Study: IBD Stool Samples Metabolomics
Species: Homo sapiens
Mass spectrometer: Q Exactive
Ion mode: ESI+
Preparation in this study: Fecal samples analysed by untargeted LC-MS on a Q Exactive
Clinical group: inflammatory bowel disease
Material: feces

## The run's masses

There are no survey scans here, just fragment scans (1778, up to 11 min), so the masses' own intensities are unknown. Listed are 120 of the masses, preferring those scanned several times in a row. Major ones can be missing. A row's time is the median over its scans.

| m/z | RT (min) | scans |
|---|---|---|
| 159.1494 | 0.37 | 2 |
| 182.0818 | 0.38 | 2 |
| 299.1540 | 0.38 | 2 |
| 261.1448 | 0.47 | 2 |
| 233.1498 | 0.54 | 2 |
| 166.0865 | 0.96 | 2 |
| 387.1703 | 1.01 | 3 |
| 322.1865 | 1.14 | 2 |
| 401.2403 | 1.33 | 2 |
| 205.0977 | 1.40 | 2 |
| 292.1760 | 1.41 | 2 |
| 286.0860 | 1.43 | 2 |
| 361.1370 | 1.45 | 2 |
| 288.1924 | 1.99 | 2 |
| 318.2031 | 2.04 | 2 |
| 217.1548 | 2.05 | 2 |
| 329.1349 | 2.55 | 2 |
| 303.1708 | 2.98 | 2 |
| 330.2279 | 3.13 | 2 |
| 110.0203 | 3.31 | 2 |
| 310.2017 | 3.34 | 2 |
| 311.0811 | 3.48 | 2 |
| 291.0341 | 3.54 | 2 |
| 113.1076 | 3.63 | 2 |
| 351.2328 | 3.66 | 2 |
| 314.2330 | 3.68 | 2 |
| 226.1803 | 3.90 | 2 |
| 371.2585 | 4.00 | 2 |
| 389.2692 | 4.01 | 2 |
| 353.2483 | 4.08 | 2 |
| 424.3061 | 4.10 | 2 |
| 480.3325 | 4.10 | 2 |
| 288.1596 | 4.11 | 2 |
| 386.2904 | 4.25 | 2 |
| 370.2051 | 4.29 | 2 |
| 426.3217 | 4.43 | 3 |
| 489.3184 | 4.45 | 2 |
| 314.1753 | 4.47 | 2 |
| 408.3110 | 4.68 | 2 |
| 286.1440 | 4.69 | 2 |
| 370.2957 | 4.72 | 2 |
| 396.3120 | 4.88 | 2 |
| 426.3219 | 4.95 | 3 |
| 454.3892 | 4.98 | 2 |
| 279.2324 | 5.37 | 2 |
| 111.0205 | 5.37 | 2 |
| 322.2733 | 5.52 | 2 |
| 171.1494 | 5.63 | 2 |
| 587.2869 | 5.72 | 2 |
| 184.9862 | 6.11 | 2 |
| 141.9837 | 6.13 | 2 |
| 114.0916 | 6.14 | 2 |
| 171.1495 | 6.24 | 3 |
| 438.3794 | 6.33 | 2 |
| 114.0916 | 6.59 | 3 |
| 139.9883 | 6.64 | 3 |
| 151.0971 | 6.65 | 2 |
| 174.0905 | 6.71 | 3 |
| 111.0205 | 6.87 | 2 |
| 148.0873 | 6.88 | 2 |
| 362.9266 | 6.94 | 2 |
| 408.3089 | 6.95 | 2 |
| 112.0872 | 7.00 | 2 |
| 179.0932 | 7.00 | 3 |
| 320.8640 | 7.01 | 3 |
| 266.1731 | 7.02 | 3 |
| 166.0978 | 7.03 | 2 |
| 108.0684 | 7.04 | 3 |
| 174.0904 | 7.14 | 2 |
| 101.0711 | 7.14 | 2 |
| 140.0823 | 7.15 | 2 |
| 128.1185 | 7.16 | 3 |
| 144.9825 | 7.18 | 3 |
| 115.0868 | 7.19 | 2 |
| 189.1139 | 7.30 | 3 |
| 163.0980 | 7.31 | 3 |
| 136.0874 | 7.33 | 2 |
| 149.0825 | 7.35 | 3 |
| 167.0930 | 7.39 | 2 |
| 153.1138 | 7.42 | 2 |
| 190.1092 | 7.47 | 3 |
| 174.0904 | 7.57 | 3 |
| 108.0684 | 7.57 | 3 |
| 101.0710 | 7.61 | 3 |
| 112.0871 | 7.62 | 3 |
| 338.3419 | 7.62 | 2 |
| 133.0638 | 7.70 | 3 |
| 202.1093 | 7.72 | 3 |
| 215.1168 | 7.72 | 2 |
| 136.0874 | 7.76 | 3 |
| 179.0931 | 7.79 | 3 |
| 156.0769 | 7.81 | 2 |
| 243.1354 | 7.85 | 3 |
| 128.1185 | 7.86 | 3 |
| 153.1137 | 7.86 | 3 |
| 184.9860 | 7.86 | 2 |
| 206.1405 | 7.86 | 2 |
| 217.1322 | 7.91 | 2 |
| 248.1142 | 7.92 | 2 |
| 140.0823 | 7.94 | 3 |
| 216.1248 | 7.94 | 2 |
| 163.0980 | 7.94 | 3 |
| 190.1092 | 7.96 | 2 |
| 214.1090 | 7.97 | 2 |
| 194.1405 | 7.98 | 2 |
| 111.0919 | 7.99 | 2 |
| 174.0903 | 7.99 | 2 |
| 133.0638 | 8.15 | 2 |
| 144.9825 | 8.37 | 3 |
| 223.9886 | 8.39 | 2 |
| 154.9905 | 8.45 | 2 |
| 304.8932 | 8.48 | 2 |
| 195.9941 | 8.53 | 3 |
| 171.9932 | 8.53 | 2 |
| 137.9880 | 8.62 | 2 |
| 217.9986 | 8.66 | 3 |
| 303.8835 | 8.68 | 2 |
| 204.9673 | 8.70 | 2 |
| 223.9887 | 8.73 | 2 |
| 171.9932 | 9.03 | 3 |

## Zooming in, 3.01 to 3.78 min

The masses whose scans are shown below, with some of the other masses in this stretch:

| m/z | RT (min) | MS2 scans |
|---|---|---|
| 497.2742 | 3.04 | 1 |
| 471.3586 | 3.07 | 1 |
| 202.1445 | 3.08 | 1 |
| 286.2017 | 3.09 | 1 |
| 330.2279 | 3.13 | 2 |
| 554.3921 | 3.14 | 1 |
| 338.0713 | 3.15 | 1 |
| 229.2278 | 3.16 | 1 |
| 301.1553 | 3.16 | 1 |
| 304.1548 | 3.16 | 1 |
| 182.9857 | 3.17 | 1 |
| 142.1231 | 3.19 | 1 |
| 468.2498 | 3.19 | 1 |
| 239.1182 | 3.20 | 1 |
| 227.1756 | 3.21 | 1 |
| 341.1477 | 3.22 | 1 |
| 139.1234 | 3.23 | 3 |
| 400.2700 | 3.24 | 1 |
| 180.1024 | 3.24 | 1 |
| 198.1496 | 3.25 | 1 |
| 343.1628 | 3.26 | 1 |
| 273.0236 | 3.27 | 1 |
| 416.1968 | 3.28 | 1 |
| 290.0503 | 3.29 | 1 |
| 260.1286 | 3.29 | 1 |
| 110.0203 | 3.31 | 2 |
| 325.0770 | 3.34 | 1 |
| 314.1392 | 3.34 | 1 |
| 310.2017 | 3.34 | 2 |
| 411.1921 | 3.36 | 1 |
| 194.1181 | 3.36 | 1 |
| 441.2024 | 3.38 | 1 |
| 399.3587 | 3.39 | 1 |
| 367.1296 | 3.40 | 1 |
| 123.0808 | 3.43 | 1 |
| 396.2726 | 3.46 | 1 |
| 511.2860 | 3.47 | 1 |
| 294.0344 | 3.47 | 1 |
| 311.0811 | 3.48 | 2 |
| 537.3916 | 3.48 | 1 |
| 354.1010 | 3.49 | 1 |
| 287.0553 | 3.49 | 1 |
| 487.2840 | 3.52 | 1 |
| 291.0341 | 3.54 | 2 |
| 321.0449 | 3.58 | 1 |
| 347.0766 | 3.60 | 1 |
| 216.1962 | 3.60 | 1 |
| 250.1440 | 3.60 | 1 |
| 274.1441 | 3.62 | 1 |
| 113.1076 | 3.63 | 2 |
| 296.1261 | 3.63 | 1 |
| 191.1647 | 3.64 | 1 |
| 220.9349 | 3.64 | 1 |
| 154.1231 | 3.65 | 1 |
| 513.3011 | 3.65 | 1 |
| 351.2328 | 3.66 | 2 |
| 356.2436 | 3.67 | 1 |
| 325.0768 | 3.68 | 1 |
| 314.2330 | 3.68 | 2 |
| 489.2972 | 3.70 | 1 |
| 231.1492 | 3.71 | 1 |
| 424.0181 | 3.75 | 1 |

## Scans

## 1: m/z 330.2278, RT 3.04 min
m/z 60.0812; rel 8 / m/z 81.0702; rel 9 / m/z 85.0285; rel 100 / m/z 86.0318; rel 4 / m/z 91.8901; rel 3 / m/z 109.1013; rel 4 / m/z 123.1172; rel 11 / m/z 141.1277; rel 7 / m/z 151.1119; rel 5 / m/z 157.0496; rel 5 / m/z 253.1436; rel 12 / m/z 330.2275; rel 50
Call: Lipid: CAR 10:1;O (C17H31NO5, [M+H]+).

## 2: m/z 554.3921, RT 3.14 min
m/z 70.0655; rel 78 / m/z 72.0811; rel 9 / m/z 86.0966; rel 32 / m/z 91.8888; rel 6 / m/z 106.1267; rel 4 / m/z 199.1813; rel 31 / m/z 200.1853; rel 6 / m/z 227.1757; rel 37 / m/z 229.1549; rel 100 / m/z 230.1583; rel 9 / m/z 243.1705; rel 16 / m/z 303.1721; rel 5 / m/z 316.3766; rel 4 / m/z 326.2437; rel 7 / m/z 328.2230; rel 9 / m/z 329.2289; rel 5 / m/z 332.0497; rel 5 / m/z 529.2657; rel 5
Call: Likely formula C28H51N5O6 ([M+H]+, ion C28H52N5O6+). Estimated probability 0.94. Likely class: Polypeptides.

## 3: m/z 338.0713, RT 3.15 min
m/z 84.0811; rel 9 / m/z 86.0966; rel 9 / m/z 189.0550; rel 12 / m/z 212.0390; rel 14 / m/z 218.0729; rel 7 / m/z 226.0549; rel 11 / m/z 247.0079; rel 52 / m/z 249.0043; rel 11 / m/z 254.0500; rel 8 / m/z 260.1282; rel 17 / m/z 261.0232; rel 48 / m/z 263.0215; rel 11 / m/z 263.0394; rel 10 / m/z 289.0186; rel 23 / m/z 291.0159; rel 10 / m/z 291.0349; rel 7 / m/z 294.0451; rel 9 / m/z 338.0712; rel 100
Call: Losses from the precursor: C2H5NO2 to 263.0394, C3H9NO2 to 247.0079. Tentative composition C17H18Cl2NO2+. Estimated probability 0.80.
Possible structures for C17H17Cl2NO2 [M+H]+ (probability):
- COC(=O)CC(C)(N)c1cccc(-c2cccc(Cl)c2)c1Cl 28%
- something else 72%

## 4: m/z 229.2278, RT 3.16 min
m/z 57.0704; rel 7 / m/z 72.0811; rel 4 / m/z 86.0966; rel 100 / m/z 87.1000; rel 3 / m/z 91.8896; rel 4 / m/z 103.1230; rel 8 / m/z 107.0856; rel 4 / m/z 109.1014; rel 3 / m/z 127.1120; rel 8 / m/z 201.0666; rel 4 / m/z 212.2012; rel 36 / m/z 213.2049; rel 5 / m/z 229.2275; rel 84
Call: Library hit: C(CCN)CCNC(=O)CCCCCCC; C13H28N2O; [M+H]+. No standard was run, so an isomer is possible.

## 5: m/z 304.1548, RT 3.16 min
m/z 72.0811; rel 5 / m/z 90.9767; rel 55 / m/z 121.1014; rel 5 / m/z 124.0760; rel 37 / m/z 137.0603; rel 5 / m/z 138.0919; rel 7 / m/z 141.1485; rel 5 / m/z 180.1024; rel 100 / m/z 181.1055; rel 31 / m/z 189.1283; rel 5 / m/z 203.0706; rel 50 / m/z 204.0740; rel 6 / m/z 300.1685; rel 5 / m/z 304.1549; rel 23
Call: Likely formula C17H21NO4 ([M+H]+, ion C17H22NO4+). Estimated probability 0.82.

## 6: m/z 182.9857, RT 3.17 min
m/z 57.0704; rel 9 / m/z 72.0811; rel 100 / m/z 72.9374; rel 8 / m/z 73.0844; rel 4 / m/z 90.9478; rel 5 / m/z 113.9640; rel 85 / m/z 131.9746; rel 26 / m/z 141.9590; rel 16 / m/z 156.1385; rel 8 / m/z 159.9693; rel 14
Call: Reads as iron adduct ion (FeC5H7N2O2+). Estimated probability 0.82.

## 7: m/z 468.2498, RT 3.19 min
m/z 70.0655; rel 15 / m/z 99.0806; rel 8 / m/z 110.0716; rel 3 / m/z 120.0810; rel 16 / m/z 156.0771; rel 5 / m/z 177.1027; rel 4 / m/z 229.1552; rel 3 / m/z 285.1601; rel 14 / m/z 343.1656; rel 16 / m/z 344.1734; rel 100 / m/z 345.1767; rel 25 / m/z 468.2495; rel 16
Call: Tentative composition C26H34N3O5+. A better scan would help confirm this. Estimated probability 0.76.

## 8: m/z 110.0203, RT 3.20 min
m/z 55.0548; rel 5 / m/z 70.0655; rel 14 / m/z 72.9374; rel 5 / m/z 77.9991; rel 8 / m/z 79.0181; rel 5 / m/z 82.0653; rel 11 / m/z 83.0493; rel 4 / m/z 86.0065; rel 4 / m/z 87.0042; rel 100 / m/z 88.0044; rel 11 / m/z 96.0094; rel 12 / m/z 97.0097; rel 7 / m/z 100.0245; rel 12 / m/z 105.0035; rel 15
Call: Likely inorganic or metal-containing ion. Estimated probability 0.91.

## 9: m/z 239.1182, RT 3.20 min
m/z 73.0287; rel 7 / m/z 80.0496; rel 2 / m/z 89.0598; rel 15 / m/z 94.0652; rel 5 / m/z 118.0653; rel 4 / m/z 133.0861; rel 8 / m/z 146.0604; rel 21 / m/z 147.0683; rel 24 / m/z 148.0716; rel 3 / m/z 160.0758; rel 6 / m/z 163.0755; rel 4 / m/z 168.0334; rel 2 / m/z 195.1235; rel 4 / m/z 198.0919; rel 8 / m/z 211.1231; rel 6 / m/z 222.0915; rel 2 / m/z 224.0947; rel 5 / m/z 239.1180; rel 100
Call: Losses from the precursor: NH3 to 222.0915, CO to 211.1231. Ion formula C15H15N2O+; adduct and structure open. A better scan would help confirm this. Estimated probability 0.98.

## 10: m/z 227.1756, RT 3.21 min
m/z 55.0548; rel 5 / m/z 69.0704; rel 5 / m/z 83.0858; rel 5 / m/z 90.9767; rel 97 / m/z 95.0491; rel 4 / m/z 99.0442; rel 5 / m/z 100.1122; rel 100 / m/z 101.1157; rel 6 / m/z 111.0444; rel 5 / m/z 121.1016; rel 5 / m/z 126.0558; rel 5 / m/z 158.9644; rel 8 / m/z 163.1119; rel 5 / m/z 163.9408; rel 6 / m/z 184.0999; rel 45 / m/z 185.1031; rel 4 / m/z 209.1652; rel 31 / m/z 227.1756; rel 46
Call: Losses from the precursor: H2O to 209.1652. Tentative composition C12H23N2O2+. A better scan would help confirm this.

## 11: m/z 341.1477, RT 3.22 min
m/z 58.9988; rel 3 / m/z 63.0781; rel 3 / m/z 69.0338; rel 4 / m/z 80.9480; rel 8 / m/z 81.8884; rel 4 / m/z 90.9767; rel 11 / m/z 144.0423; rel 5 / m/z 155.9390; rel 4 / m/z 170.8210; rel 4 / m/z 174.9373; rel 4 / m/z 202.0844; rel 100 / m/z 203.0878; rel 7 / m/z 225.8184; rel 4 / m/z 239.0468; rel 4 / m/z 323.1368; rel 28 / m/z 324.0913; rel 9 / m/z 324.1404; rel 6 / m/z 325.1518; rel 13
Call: Losses from the precursor: H2O to 323.1368. Likely formula C17H22N2O4 ([M+Na]+, ion C17H22N2NaO4+). This ion alone may not settle the call. Estimated probability 0.89.

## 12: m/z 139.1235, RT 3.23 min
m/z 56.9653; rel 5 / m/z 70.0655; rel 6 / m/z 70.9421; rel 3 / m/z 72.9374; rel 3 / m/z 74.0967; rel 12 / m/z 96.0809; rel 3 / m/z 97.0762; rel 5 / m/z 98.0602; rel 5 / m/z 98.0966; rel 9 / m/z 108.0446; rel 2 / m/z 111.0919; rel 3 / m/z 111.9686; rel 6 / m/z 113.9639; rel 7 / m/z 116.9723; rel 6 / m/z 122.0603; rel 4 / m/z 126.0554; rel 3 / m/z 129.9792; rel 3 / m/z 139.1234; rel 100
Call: Losses from the precursor: C2H4 to 111.0919, C3H6 to 97.0762. Tentative composition C8H15N2+. A better scan would help confirm this.

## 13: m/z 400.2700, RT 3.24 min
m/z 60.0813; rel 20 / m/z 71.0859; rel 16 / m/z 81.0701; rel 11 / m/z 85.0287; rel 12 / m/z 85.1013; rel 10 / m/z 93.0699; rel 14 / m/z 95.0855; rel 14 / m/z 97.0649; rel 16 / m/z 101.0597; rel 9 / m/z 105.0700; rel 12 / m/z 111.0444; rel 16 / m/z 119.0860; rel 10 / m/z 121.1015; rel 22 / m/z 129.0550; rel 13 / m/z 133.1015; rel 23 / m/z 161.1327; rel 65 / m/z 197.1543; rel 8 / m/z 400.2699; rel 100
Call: Tentative composition C21H38NO6+. Estimated probability 0.76.

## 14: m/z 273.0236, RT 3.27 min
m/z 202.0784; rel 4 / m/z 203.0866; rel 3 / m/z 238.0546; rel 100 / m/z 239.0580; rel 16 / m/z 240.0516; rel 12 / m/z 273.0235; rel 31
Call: Tentative composition C16H11Cl2+. Estimated probability 0.66.

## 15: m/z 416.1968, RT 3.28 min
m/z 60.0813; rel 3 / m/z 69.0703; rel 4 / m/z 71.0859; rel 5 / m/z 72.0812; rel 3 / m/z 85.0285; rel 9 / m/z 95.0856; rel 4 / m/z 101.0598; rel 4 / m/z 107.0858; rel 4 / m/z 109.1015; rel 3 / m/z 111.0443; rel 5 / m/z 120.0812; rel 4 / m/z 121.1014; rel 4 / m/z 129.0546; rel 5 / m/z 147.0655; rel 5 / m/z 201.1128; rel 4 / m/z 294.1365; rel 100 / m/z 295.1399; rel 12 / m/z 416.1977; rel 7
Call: By mass alone: 147.0655 C6H11O4+, 129.0546 C6H9O3+, 85.0285 C4H5O2+. Ranked ion formulas (unconfirmed): C25H26N3O3+ 0.21.

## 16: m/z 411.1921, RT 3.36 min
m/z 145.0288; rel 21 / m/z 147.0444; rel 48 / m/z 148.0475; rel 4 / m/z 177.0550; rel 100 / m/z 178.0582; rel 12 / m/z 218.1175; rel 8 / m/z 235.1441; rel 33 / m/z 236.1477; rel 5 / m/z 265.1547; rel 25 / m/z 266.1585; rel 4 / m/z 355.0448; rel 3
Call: Likely COc1cc(C=CC(=O)NCCCCNC(=O)C=Cc2ccc(O)cc2)ccc1O (C23H26N2O5, [M+H]+). Estimated probability 0.71. Likely class: Cinnamic acids and derivatives.
Possible structures for C23H26N2O5 [M+H]+ (probability):
- COc1cc(C=CC(=O)NCCCCNC(=O)C=Cc2ccc(O)cc2)ccc1O 71%
- Coumaroyl feruloylputrescine, COc1cc(C=CC(=O)N(CCCCN)C(=O)C=Cc2ccc(O)cc2)ccc1O 4%
- something else 25%

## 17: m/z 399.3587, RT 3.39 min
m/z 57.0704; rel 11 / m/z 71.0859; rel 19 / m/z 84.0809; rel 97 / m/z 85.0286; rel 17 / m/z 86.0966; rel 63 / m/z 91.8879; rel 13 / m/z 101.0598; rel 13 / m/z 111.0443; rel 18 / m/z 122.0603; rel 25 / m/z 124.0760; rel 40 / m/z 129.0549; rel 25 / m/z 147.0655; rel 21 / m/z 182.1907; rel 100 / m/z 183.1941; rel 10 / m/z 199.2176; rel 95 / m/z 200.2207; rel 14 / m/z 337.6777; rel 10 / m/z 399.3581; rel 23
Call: By mass alone: 129.0549 C6H9O3+, 124.0760 C7H10NO+, 122.0603 C7H8NO+, 86.0966 C5H12N+, 84.0809 C5H10N+. Often a marker: 86.0966 (leucine or isoleucine immonium), 84.0809 (lysine or pipecolate immonium); isomers are possible. Ranked ion formulas (unconfirmed): C23H47N2O3+ 0.73. The first would be C23H46N2O3 as [M+H]+.

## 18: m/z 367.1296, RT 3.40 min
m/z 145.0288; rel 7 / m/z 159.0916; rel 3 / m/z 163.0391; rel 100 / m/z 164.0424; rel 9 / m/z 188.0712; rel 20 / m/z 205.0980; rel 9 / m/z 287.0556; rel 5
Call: Likely N-Caffeoyltryptophan, O=C(C=Cc1ccc(O)c(O)c1)NC(Cc1c[nH]c2ccccc12)C(=O)O (C20H18N2O5, [M+H]+). Estimated probability 0.77. Likely class: Carboxylic acids and derivatives.
Possible structures for C20H18N2O5 [M+H]+ (probability):
- N-Caffeoyltryptophan, O=C(C=Cc1ccc(O)c(O)c1)NC(Cc1c[nH]c2ccccc12)C(=O)O 77%
- NC(Cc1c[nH]c2ccccc12)C(=O)OC(=O)C=Cc1ccc(O)c(O)c1 3%
- something else 20%

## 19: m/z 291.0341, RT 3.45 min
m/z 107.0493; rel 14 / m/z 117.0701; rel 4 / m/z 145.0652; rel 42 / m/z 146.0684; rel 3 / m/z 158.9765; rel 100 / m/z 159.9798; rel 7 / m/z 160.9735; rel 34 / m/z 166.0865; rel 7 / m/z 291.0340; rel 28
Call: Tentative composition C16H13Cl2O+. Estimated probability 0.89.

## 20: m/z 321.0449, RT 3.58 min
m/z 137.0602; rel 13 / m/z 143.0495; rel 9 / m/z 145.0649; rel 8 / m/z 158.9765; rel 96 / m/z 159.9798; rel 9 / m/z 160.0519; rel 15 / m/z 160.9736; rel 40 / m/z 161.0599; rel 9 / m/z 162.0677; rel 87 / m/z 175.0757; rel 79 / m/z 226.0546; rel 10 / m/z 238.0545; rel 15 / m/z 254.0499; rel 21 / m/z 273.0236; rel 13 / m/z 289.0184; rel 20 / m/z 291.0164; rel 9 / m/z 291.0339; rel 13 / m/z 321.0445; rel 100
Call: Losses from the precursor: CH2O to 291.0339, CH4O to 289.0184. Tentative composition C17H15Cl2O2+. Estimated probability 0.69.

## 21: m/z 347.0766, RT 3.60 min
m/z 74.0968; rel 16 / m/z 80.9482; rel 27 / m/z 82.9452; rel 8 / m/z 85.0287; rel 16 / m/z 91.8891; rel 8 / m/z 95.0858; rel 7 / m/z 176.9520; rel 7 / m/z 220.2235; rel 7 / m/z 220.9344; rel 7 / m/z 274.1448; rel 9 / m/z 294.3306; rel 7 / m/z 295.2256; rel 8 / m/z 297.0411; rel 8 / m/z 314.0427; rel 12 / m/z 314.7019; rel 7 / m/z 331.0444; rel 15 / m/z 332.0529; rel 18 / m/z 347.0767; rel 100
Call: Tentative composition C17H15O8+.

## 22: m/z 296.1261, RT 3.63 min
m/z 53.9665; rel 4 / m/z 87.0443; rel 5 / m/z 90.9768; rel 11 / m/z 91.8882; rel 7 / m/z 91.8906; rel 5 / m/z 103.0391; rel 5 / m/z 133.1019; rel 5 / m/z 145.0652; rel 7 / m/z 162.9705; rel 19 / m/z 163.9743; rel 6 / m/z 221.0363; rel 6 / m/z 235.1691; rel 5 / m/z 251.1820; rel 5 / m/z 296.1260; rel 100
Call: By mass alone: 133.1019 C10H13+, 103.0391 C4H7O3+, 87.0443 C4H7O2+.

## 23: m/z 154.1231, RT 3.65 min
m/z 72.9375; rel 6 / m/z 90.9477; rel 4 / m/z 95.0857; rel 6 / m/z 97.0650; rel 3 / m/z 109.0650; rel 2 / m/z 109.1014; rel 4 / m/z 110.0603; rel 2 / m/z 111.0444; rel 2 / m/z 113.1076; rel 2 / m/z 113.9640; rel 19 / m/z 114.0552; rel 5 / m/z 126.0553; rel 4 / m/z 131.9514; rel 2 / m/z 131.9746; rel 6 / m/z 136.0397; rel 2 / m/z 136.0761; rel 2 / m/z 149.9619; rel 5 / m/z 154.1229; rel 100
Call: Losses from the precursor: CH3NO to 109.1014, C2H7N to 109.0650. Tentative composition C9H16NO+.

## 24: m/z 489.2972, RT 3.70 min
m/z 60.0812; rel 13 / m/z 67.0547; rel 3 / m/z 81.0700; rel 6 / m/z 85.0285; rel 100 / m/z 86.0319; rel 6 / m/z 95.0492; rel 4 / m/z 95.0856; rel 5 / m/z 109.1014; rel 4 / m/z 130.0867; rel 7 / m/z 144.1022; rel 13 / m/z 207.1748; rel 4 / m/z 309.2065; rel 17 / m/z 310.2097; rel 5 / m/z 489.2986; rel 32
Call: By mass alone: 144.1022 C7H14NO2+, 130.0867 C6H12NO2+, 85.0285 C4H5O2+, 81.0700 C6H9+, 60.0812 C3H10N+. Often a marker: 85.0285 (the acylcarnitine marker); isomers are possible. Ranked ion formulas (unconfirmed): C27H41N2O6+ 0.17.

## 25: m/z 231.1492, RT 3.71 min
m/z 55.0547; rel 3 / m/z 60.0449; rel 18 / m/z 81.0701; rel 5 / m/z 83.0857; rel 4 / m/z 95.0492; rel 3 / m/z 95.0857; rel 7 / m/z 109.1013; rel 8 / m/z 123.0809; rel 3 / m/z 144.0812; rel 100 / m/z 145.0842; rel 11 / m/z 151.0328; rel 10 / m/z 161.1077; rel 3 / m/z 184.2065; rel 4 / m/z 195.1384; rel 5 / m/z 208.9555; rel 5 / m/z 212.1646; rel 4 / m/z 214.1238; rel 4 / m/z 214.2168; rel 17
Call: Likely formula C14H18N2O ([M+H]+, ion C14H19N2O+). Estimated probability 0.81. Likely class: Indoles and derivatives.
Possible structures for C14H18N2O [M+H]+ (probability):
- tryptamine-C4:0, CCCC(=O)NCCc1c[nH]c2ccccc12 21%
- N-[2-(1H-indol-3-yl)ethyl]-2-methylpropanamide, CC(C)C(=O)NCCc1c[nH]c2ccccc12 5%
- something else 74%

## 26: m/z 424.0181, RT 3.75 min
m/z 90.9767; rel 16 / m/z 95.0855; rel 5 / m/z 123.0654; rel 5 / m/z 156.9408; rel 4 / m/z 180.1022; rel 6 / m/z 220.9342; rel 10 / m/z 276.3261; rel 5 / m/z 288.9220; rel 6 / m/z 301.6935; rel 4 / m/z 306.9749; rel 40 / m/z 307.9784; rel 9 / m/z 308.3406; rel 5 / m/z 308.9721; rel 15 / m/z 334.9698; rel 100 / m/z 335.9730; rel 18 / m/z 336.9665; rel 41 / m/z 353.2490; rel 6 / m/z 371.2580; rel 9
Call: Likely inorganic or metal-containing ion. Estimated probability 0.65.

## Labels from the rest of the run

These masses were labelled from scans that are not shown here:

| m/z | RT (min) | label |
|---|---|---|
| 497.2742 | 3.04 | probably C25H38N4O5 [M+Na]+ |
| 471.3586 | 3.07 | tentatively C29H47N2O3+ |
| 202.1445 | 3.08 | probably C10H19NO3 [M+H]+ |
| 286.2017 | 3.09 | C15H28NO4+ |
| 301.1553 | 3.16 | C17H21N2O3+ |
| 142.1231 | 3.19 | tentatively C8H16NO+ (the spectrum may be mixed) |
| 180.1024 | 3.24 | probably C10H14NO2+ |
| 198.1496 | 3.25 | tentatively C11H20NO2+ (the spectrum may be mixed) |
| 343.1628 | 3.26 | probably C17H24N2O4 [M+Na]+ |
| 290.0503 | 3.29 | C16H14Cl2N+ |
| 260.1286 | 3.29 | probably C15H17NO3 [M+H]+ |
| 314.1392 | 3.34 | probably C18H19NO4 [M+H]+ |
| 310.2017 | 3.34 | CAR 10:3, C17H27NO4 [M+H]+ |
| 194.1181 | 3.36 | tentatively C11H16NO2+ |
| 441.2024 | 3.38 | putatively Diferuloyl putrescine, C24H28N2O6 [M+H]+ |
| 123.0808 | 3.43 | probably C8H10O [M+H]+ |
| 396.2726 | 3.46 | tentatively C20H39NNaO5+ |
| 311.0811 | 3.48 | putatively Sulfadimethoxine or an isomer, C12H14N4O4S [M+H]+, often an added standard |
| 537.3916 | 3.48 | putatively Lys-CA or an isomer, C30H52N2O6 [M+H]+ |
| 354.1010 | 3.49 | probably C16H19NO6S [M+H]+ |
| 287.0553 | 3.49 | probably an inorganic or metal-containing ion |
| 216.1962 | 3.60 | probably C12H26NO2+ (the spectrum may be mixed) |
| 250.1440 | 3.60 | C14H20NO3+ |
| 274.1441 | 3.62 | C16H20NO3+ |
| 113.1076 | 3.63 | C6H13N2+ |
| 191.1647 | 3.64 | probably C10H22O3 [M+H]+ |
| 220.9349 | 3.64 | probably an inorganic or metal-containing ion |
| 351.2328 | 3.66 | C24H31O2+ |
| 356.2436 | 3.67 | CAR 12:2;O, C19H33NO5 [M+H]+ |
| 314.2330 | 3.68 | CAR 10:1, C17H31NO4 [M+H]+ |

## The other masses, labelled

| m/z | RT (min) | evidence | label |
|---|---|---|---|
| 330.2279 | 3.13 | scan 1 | CAR 10:1;O, C17H31NO5 [M+H]+ |
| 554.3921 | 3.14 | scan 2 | probably C28H51N5O6 [M+H]+ |
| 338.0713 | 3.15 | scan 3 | tentatively C17H18Cl2NO2+ |
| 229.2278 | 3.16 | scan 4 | putatively CCCCCCCC(=O)NCCCCCN, C13H28N2O [M+H]+ |
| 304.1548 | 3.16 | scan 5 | probably C17H21NO4 [M+H]+ |
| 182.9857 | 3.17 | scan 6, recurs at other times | probably an iron adduct ion (perhaps background, or a peak's tail) |
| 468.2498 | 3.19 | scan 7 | tentatively C26H34N3O5+ |
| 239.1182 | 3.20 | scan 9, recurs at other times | probably C15H15N2O+ (perhaps background, or a peak's tail) |
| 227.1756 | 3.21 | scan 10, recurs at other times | tentatively C12H23N2O2+ (perhaps background, or a peak's tail) |
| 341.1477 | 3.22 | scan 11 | probably C17H22N2O4 [M+Na]+ |
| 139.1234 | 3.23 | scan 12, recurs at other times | tentatively C8H15N2+ (perhaps background, or a peak's tail) |
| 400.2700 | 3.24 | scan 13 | tentatively C21H38NO6+ |
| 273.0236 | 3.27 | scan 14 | tentatively C16H11Cl2+ |
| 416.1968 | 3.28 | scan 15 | no label |
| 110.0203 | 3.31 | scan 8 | probably an inorganic or metal-containing ion |
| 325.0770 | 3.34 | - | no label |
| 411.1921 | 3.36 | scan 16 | likely COc1cc(C=CC(=O)NCCCCNC(=O)C=Cc2ccc(O)cc2)ccc1O, C23H26N2O5 [M+H]+ |
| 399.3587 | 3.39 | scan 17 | no label |
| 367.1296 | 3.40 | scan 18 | likely N-Caffeoyltryptophan, C20H18N2O5 [M+H]+ |
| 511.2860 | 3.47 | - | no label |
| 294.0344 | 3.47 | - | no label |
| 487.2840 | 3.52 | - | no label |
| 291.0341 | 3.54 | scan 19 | tentatively C16H13Cl2O+ |
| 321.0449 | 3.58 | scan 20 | tentatively C17H15Cl2O2+ |
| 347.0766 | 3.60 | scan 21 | tentatively C17H15O8+ |
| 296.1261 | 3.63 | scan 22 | no label |
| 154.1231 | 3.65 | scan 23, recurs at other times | tentatively C9H16NO+ (perhaps background, or a peak's tail) |
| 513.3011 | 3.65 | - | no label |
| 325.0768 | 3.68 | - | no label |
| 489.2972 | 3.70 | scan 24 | no label |
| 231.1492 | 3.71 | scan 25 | probably C14H18N2O [M+H]+ |
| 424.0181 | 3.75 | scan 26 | probably an inorganic or metal-containing ion |